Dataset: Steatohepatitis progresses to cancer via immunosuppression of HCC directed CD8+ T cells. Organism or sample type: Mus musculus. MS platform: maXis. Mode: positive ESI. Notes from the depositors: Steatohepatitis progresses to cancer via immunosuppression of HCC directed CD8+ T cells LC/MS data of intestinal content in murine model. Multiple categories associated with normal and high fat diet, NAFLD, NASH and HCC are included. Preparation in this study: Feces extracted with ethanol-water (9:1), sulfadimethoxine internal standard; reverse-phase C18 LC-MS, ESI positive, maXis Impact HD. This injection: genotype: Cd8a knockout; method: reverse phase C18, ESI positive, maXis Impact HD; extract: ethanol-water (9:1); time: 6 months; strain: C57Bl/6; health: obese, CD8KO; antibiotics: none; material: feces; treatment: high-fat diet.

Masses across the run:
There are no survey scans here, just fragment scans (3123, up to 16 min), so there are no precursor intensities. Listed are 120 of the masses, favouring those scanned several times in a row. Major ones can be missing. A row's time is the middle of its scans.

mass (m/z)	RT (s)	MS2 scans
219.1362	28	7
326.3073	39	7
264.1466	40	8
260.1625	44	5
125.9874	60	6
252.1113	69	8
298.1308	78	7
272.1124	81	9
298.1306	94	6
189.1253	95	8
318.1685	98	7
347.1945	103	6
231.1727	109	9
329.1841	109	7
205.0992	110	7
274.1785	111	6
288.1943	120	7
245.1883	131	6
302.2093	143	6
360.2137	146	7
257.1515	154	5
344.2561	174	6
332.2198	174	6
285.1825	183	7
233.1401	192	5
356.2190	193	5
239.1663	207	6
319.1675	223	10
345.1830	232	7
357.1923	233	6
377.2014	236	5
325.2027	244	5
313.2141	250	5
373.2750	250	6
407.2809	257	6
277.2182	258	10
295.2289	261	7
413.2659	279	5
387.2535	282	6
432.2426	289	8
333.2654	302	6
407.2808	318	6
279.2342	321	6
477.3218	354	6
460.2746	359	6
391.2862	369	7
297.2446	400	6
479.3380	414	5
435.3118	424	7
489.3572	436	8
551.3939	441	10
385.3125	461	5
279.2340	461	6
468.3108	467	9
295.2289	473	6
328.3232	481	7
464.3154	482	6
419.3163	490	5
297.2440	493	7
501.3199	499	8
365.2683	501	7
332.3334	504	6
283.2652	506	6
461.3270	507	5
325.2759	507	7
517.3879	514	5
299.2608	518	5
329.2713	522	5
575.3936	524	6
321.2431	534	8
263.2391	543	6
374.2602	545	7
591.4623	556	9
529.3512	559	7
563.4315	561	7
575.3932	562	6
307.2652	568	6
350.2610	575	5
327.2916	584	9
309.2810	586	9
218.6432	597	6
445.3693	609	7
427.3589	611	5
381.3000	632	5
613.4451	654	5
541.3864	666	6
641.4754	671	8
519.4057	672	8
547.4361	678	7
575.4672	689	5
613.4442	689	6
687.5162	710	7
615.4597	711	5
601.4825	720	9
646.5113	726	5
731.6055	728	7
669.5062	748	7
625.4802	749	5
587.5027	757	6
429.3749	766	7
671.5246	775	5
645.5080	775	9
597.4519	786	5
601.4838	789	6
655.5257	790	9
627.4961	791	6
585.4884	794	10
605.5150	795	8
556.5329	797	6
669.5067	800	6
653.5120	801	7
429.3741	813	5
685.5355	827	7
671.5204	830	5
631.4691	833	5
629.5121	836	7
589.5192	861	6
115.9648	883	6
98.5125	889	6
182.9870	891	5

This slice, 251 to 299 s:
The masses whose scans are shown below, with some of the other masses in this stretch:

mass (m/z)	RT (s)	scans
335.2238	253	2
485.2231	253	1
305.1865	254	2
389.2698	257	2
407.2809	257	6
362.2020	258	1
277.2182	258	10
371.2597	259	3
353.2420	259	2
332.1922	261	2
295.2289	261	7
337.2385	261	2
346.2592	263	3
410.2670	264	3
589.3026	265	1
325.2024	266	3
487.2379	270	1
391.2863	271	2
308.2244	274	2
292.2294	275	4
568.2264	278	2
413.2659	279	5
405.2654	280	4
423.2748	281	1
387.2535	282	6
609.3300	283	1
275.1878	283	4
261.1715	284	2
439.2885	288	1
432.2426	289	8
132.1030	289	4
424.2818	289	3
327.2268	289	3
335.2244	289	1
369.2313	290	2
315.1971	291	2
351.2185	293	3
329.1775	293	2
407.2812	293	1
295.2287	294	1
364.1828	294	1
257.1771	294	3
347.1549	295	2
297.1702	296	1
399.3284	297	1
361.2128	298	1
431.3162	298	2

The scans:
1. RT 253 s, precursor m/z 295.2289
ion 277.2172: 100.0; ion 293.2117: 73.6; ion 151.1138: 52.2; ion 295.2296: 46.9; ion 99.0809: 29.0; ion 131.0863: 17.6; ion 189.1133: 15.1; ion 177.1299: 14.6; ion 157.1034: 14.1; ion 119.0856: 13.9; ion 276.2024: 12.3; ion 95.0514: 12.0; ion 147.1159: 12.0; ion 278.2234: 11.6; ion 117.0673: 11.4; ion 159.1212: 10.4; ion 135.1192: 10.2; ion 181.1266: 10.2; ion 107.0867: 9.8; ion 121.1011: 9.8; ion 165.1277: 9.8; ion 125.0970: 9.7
The ion is C18H31O3+.
Peak formulas, by exact mass: 99.0809: C6H11O+; 107.0867: C8H11+; 119.0856: C9H11+; 121.1011: C9H13+; 125.0970: C8H13O+; 131.0863: C10H11+; 151.1138: C10H15O+; 157.1034: C12H13+; 165.1277: C11H17O+; 177.1299: C12H17O+; 277.2172: C18H29O2+; 295.2296: precursor

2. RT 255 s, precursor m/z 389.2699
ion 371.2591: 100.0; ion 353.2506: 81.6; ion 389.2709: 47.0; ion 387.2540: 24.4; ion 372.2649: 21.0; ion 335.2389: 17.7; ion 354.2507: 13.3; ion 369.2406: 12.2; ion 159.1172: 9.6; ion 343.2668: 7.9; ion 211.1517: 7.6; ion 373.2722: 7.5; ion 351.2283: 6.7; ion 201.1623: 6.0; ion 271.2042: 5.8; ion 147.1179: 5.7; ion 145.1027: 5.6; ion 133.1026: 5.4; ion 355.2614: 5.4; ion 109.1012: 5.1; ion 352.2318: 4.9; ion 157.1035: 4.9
The ion is C24H37O4+. Likely class: Steroids and steroid derivatives.
Peak formulas, by exact mass: 109.1012: C8H13+; 133.1026: C10H13+; 145.1027: C11H13+; 147.1179: C11H15+; 157.1035: C12H13+; 159.1172: C12H15+; 335.2389: C24H31O+; 343.2668: C23H35O2+; 353.2506: C24H33O2+; 371.2591: C24H35O3+; 389.2709: precursor

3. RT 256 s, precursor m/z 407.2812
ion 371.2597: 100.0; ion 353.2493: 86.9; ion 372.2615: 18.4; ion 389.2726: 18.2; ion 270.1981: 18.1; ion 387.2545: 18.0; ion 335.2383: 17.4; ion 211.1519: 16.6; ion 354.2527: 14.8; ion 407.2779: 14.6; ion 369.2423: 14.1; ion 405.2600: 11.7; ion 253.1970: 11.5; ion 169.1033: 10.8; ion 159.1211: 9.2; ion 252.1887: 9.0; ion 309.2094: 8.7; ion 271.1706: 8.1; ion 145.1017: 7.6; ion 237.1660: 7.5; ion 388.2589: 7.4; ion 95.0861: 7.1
The ion is C24H39O5+. Likely class: Steroids and steroid derivatives.
Peak formulas, by exact mass: 95.0861: C7H11+; 145.1017: C11H13+; 169.1033: C13H13+; 309.2094: C18H29O4+; 335.2383: C24H31O+; 353.2493: C24H33O2+; 371.2597: C24H35O3+; 389.2726: C24H37O4+; 407.2779: precursor

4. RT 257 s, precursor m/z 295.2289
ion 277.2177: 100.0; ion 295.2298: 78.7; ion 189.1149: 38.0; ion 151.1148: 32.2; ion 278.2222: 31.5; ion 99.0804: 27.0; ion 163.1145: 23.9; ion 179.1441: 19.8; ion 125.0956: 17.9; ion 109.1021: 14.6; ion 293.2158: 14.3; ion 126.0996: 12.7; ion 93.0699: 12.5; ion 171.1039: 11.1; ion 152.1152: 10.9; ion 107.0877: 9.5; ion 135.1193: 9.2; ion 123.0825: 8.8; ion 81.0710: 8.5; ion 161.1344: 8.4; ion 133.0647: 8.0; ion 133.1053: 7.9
The ion is C18H31O3+.
Peak formulas, by exact mass: 81.0710: C6H9+; 93.0699: C7H9+; 99.0804: C6H11O+; 109.1021: C8H13+; 123.0825: C8H11O+; 125.0956: C8H13O+; 133.0647: C9H9O+; 161.1344: C12H17+; 171.1039: C9H15O3+; 179.1441: C12H19O+; 277.2177: C18H29O2+; 295.2298: precursor

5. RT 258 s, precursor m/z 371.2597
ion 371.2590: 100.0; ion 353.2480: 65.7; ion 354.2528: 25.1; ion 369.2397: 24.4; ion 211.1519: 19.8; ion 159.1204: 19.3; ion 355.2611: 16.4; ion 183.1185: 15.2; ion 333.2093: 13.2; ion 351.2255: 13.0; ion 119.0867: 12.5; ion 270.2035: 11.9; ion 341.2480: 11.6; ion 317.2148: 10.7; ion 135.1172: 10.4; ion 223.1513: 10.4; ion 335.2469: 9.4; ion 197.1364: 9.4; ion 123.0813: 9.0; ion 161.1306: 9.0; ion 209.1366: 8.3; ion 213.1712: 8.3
The ion is C24H35O3+. May be an in-source fragment.
Peak formulas, by exact mass: 119.0867: C9H11+; 123.0813: C8H11O+; 135.1172: C10H15+; 183.1185: C14H15+; 223.1513: C17H19+; 317.2148: C20H29O3+; 341.2480: C23H33O2+; 353.2480: C24H33O2+; 371.2590: precursor

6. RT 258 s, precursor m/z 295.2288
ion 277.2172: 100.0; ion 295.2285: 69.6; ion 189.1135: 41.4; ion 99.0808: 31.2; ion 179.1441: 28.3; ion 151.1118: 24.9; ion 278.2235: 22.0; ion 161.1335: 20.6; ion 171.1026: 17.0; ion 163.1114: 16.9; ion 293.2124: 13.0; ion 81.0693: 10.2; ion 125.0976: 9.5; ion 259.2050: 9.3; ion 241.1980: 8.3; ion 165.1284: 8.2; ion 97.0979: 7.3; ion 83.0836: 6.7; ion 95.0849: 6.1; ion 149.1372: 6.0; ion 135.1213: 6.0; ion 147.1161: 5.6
The ion is C18H31O3+.
Peak formulas, by exact mass: 81.0693: C6H9+; 95.0849: C7H11+; 99.0808: C6H11O+; 125.0976: C8H13O+; 147.1161: C11H15+; 151.1118: C10H15O+; 161.1335: C12H17+; 163.1114: C11H15O+; 165.1284: C11H17O+; 171.1026: C9H15O3+; 179.1441: C12H19O+; 241.1980: C18H25+; 259.2050: C18H27O+; 277.2172: C18H29O2+; 295.2285: precursor

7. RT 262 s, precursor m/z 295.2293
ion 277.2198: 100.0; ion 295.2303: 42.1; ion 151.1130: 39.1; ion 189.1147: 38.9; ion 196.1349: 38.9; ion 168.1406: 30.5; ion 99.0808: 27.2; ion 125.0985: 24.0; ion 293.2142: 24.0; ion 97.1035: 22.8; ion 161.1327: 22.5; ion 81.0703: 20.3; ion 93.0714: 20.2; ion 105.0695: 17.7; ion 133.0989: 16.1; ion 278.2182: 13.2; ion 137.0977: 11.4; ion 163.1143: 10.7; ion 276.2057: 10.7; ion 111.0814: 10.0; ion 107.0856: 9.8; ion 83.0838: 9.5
The ion is C18H31O3+.
Peak formulas, by exact mass: 81.0703: C6H9+; 93.0714: C7H9+; 99.0808: C6H11O+; 105.0695: C8H9+; 107.0856: C8H11+; 111.0814: C7H11O+; 137.0977: C9H13O+; 151.1130: C10H15O+; 161.1327: C12H17+; 277.2198: C18H29O2+; 295.2303: precursor

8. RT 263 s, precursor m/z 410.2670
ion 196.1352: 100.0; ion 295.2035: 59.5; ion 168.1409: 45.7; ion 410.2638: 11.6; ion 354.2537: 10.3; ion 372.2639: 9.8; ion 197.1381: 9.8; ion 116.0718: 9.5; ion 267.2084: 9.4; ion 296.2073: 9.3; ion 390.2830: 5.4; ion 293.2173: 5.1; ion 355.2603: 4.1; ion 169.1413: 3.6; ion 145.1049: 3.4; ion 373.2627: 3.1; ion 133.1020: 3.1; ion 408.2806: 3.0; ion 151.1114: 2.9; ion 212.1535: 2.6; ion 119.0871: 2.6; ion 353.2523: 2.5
C21H36N3O5+; most likely C21H35N3O5 as [M+H]+. No structure assigned. Likely class: Carboxylic acids and derivatives.
Peak formulas, by exact mass: 116.0718: C5H10NO2+; 168.1409: C10H18NO+; 196.1352: C11H18NO2+; 267.2084: C15H27N2O2+; 295.2035: C16H27N2O3+; 355.2603: C19H35N2O4+; 410.2638: precursor

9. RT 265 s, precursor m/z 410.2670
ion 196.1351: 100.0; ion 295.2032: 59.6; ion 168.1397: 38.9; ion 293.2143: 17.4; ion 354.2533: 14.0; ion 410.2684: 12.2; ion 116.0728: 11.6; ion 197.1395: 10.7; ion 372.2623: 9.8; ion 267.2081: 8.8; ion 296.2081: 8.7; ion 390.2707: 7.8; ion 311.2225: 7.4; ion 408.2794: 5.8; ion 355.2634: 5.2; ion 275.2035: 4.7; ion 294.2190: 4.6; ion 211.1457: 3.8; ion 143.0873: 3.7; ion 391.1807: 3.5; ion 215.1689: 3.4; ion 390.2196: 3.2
C21H36N3O5+; most likely C21H35N3O5 as [M+H]+. No structure assigned. Likely class: Carboxylic acids and derivatives.
Peak formulas, by exact mass: 116.0728: C5H10NO2+; 168.1397: C10H18NO+; 196.1351: C11H18NO2+; 267.2081: C15H27N2O2+; 275.2035: C18H27O2+; 293.2143: C18H29O3+; 295.2032: C16H27N2O3+; 311.2225: C18H31O4+; 355.2634: C19H35N2O4+; 410.2684: precursor

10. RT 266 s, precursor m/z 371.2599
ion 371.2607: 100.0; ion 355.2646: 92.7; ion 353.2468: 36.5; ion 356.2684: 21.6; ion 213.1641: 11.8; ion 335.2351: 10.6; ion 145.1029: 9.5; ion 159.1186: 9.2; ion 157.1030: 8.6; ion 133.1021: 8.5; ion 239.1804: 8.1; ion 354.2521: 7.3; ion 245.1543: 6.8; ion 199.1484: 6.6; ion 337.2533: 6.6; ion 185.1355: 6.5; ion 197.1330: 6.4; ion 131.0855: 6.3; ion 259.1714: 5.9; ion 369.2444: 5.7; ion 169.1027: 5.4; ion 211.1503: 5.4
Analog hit: cholic acid | CC(CCC(=O)O)C1CCC2C3C(O)CC4CC(O)CCC4(C)C3CC(O)C12C | [M+H-2H2O]+ | delta -2.0157 | -H2. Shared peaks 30, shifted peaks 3. That gives C24H35O3+. The formula is firmer than the structure.
Peak formulas, by exact mass: 131.0855: C10H11+; 133.1021: C10H13+; 145.1029: C11H13+; 157.1030: C12H13+; 159.1186: C12H15+; 169.1027: C13H13+; 197.1330: C15H17+; 199.1484: C15H19+; 211.1503: C16H19+; 213.1641: C16H21+; 239.1804: C18H23+; 245.1543: C16H21O2+; 259.1714: C17H23O2+; 353.2468: C24H33O2+; 371.2607: precursor

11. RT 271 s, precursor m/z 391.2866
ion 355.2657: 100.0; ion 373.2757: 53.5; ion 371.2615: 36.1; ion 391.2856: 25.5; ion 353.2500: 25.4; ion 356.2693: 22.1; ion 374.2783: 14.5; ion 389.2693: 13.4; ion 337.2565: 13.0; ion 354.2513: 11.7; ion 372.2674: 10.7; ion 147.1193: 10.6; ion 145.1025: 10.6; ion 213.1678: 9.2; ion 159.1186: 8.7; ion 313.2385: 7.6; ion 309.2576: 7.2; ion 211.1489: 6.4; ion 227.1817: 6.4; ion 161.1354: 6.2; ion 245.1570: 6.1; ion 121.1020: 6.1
The ion is C24H39O4+. Likely class: Steroids and steroid derivatives.
Peak formulas, by exact mass: 121.1020: C9H13+; 145.1025: C11H13+; 159.1186: C12H15+; 211.1489: C16H19+; 227.1817: C17H23+; 245.1570: C16H21O2+; 309.2576: C23H33+; 313.2385: C18H33O4+; 337.2565: C24H33O+; 355.2657: C24H35O2+; 373.2757: C24H37O3+; 391.2856: precursor

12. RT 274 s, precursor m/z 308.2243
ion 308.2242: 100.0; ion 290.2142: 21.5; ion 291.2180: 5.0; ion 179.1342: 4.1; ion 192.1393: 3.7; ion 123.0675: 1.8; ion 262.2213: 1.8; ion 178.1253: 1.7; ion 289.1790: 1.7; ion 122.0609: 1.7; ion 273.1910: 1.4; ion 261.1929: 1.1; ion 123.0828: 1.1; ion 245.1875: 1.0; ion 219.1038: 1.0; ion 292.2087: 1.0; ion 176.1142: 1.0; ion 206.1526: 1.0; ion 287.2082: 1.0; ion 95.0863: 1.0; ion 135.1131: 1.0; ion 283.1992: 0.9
Best ion formula, uncertain: C18H30NO3+. A better scan would help confirm this.
Peak formulas, by exact mass: 95.0863: C7H11+; 122.0609: C7H8NO+; 178.1253: C11H16NO+; 192.1393: C12H18NO+; 290.2142: C18H28NO2+; 308.2242: precursor
Ranked candidates for C18H29NO3 [M+H]+: O=C(O)CC1(CN2CC3(CCCCC3)CC2=O)CCCCC1: 24%; other: 76%

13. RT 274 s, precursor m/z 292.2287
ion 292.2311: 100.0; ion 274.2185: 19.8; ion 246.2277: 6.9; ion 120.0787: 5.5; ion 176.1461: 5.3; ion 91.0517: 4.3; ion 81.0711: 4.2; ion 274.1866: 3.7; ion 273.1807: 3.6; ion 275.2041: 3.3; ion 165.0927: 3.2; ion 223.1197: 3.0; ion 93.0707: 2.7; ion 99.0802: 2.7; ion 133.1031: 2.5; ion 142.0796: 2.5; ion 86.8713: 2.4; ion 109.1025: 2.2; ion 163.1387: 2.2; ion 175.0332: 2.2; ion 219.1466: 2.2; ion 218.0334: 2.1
C18H30NO2+; most likely C18H29NO2 as [M+H]+. No structure assigned.

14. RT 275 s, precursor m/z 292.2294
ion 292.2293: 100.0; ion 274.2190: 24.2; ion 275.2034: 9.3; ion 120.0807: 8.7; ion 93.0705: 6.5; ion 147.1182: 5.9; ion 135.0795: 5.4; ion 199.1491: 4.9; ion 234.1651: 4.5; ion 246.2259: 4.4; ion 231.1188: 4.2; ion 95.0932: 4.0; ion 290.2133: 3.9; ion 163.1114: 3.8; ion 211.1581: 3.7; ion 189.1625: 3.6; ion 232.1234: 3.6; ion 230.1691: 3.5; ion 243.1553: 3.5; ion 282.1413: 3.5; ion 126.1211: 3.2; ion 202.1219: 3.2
The ion is C18H30NO2+.
Peak formulas, by exact mass: 93.0705: C7H9+; 120.0807: C8H10N+; 147.1182: C11H15+; 163.1114: C11H15O+; 199.1491: C15H19+; 274.2190: C18H28NO+; 275.2034: C18H27O2+; 292.2293: precursor

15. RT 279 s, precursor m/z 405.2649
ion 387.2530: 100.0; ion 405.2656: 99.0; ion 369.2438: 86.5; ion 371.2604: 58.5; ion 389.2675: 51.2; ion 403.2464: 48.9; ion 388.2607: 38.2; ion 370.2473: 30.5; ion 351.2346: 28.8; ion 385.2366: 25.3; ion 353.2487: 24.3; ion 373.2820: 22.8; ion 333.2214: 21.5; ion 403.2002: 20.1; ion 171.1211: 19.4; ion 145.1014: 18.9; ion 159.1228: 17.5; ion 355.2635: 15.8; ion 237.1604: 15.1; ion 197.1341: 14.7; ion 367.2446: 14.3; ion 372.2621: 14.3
The ion is best explained as C24H37O5+.
Peak formulas, by exact mass: 145.1014: C11H13+; 197.1341: C15H17+; 333.2214: C24H29O+; 351.2346: C24H31O2+; 369.2438: C24H33O3+; 387.2530: C24H35O4+; 405.2656: precursor

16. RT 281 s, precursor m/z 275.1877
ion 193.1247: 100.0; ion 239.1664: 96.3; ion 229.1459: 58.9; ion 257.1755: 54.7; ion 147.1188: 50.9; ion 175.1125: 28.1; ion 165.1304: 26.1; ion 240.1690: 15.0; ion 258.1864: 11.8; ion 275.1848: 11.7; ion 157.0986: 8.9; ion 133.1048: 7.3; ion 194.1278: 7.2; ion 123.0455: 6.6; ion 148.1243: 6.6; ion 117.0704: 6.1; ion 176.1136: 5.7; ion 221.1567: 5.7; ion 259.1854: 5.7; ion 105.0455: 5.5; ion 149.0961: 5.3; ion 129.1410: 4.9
C14H27O5+; most likely C14H26O5 as [M+H]+. No structure assigned.
Peak formulas, by exact mass: 117.0704: C9H9+; 123.0455: C7H7O2+; 147.1188: C11H15+; 149.0961: C10H13O+; 175.1125: C12H15O+; 193.1247: C12H17O2+; 221.1567: C14H21O2+; 229.1459: C12H21O4+; 239.1664: C14H23O3+; 257.1755: C14H25O4+; 275.1848: precursor
Ranked candidates for C14H26O5 [M+H]+: 12-ethoxy-3-hydroxy-12-oxododecanoic acid, CCOC(=O)CCCCCCCCC(O)CC(=O)O: 21%; CCOC(=O)CC(O)CCCCCCCCC(=O)O (in silico): 13%; other: 66%

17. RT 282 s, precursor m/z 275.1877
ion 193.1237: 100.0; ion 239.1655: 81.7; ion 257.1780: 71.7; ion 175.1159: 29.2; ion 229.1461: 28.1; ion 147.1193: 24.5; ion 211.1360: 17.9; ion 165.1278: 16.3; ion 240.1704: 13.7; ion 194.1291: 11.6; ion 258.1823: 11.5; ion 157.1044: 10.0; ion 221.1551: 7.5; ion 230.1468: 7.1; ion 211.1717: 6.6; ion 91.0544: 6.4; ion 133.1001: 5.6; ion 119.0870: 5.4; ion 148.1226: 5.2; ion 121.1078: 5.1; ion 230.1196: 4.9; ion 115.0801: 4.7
C14H27O5+; most likely C14H26O5 as [M+H]+. No structure assigned.
Peak formulas, by exact mass: 91.0544: C7H7+; 119.0870: C9H11+; 165.1278: C11H17O+; 193.1237: C12H17O2+; 211.1360: C12H19O3+; 211.1717: C13H23O2+; 221.1551: C14H21O2+; 229.1461: C12H21O4+; 239.1655: C14H23O3+; 257.1780: C14H25O4+
Ranked candidates for C14H26O5 [M+H]+: 12-ethoxy-3-hydroxy-12-oxododecanoic acid, CCOC(=O)CCCCCCCCC(O)CC(=O)O: 21%; CCOC(=O)CC(O)CCCCCCCCC(=O)O (in silico): 13%; other: 66%

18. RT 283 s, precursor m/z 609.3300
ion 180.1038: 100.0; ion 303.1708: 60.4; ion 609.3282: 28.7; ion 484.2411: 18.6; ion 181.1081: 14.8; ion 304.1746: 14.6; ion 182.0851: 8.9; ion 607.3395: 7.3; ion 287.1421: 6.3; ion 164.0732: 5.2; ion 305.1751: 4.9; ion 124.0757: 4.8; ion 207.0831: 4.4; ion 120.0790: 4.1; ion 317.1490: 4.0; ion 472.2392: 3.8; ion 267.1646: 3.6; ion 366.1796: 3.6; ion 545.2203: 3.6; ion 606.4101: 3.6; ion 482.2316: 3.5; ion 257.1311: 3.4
C33H45N4O7+; most likely C33H44N4O7 as [M+H]+. No structure assigned. Likely class: Tetrapyrroles and derivatives.
Peak formulas, by exact mass: 124.0757: C7H10NO+; 180.1038: C10H14NO2+; 207.0831: C15H11O+; 609.3282: precursor

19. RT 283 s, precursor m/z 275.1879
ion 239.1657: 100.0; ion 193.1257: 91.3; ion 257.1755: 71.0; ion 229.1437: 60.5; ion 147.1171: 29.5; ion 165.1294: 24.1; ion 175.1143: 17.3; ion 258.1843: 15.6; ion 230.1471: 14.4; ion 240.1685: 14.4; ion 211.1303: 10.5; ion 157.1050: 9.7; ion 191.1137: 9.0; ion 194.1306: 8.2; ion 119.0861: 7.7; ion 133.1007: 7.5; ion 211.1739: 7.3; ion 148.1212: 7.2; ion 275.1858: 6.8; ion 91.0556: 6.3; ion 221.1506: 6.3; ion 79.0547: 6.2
C14H27O5+; most likely C14H26O5 as [M+H]+. No structure assigned.
Peak formulas, by exact mass: 79.0547: C6H7+; 91.0556: C7H7+; 119.0861: C9H11+; 133.1007: C10H13+; 147.1171: C11H15+; 165.1294: C11H17O+; 175.1143: C12H15O+; 229.1437: C12H21O4+; 239.1657: C14H23O3+; 257.1755: C14H25O4+; 275.1858: precursor
Ranked candidates for C14H26O5 [M+H]+: 12-ethoxy-3-hydroxy-12-oxododecanoic acid, CCOC(=O)CCCCCCCCC(O)CC(=O)O: 21%; CCOC(=O)CC(O)CCCCCCCCC(=O)O (in silico): 13%; other: 66%

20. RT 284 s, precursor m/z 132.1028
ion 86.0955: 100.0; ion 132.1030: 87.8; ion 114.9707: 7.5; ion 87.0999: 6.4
C6H14NO2+; most likely C6H13NO2 as [M+H]+. No structure assigned. Likely class: Carboxylic acids and derivatives.
Peak formulas, by exact mass: 86.0955: C5H12N+; 132.1030: precursor

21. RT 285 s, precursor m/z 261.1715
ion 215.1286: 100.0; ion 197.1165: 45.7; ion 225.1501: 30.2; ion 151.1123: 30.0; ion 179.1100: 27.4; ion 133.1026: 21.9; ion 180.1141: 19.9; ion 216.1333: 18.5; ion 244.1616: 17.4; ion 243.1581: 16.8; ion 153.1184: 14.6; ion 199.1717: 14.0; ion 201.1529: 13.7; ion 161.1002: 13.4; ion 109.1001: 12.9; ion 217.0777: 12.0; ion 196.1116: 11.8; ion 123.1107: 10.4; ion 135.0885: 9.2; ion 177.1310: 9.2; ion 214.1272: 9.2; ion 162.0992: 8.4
Best ion formula, uncertain: C13H25O5+. A better scan would help confirm this.
Peak formulas, by exact mass: 133.1026: C10H13+; 151.1123: C10H15O+; 197.1165: C11H17O3+; 199.1717: C12H23O2+; 215.1286: C11H19O4+; 225.1501: C13H21O3+; 243.1581: C13H23O4+

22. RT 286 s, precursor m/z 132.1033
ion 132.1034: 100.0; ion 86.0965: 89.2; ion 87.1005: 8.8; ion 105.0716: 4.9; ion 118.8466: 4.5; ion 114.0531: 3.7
C6H14NO2+; most likely C6H13NO2 as [M+H]+. No structure assigned. Likely class: Carboxylic acids and derivatives.
Peak formulas, by exact mass: 86.0965: C5H12N+; 132.1034: precursor
Ranked candidates for C6H13NO2 [M+H]+: Leucine, CC(C)CC(N)C(=O)O: 34%; other: 66%

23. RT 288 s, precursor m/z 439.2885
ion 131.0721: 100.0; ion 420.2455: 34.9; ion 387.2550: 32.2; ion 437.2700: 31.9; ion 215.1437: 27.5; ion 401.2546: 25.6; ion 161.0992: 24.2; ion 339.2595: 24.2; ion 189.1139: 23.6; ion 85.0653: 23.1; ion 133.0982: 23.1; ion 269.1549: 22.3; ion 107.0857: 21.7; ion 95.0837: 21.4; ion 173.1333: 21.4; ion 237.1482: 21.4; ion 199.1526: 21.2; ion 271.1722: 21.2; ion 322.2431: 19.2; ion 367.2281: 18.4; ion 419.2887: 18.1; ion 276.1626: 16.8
Best ion formula, uncertain: C21H43O9+. A better scan would help confirm this.

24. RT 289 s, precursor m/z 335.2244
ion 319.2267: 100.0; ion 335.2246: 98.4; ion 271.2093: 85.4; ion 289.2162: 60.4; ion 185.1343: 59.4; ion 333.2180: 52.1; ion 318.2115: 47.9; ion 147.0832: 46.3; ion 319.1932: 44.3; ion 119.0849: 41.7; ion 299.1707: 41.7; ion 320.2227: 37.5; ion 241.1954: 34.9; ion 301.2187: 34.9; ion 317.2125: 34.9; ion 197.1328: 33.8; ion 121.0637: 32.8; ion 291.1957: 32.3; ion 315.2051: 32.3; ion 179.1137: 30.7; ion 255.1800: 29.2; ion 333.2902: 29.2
C20H31O4+; most likely C20H30O4 as [M+H]+. No structure assigned.

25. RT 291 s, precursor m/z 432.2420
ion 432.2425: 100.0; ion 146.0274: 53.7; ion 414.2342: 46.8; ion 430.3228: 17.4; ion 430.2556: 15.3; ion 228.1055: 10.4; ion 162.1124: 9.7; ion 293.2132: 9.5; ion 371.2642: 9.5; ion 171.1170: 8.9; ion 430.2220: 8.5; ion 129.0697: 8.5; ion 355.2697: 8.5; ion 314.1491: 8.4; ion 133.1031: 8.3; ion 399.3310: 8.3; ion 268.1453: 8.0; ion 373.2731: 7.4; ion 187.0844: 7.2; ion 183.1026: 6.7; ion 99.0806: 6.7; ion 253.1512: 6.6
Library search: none. No formula scored well. Mass differences fit H2O to 414.2342.

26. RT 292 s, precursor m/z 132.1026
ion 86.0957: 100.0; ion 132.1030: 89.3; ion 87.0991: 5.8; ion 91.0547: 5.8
C6H14NO2+; most likely C6H13NO2 as [M+H]+. No structure assigned. Likely class: Carboxylic acids and derivatives.
Peak formulas, by exact mass: 86.0957: C5H12N+; 132.1030: precursor
Ranked candidates for C6H13NO2 [M+H]+: 2-(propylamino)propanoic acid, CCCNC(C)C(=O)O: 7%; Leucine, CC(C)CC(N)C(=O)O: 7%; other: 86%

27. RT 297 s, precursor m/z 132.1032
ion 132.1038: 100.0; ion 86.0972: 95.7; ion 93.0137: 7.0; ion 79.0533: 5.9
C6H14NO2+; most likely C6H13NO2 as [M+H]+. No structure assigned. Likely class: Carboxylic acids and derivatives.
Peak formulas, by exact mass: 79.0533: C6H7+; 86.0972: C5H12N+; 132.1038: precursor

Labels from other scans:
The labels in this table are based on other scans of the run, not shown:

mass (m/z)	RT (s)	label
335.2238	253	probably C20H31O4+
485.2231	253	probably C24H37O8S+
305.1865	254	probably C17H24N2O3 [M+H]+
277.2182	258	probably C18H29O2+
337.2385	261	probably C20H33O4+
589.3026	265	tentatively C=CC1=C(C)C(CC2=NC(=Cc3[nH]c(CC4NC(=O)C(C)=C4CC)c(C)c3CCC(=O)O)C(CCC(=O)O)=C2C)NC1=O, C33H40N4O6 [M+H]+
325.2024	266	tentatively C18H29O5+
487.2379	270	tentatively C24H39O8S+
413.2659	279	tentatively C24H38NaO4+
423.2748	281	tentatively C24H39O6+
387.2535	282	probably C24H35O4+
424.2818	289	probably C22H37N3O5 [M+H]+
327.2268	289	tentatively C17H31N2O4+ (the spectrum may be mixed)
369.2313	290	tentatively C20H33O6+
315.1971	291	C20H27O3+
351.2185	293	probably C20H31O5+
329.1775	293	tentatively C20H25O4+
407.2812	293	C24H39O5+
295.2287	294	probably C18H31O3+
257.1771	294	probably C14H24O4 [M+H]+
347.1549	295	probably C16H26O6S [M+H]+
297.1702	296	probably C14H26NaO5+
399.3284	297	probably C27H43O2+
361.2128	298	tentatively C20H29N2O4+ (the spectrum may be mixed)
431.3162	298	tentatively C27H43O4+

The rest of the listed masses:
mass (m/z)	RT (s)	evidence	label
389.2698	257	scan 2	C24H37O4+
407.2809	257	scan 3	C24H39O5+
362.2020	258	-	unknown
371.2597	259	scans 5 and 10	C24H35O3+
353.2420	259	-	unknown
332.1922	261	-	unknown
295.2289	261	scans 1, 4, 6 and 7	C18H31O3+
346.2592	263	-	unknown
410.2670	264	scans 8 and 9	probably C21H35N3O5 [M+H]+
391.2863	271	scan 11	C24H39O4+
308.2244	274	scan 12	tentatively C18H30NO3+
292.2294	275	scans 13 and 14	probably C18H29NO2 [M+H]+
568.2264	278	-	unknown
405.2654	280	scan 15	C24H37O5+
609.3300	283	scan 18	probably C33H44N4O7 [M+H]+
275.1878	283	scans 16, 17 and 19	probably C14H26O5 [M+H]+
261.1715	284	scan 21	tentatively C13H25O5+
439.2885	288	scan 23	tentatively C21H43O9+
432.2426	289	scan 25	unknown
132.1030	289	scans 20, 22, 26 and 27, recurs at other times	probably C6H13NO2 [M+H]+ (perhaps background, or a peak's tail)
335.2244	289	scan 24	probably C20H30O4 [M+H]+
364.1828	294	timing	probably [M+NH4]+ of the molecule that gives 347.1549 (C16H26O6S)

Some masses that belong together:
- At 295 s, 2 masses probably come from one molecule, C16H26O6S: 347.1549 [M+H]+ and 364.1828 [M+NH4]+.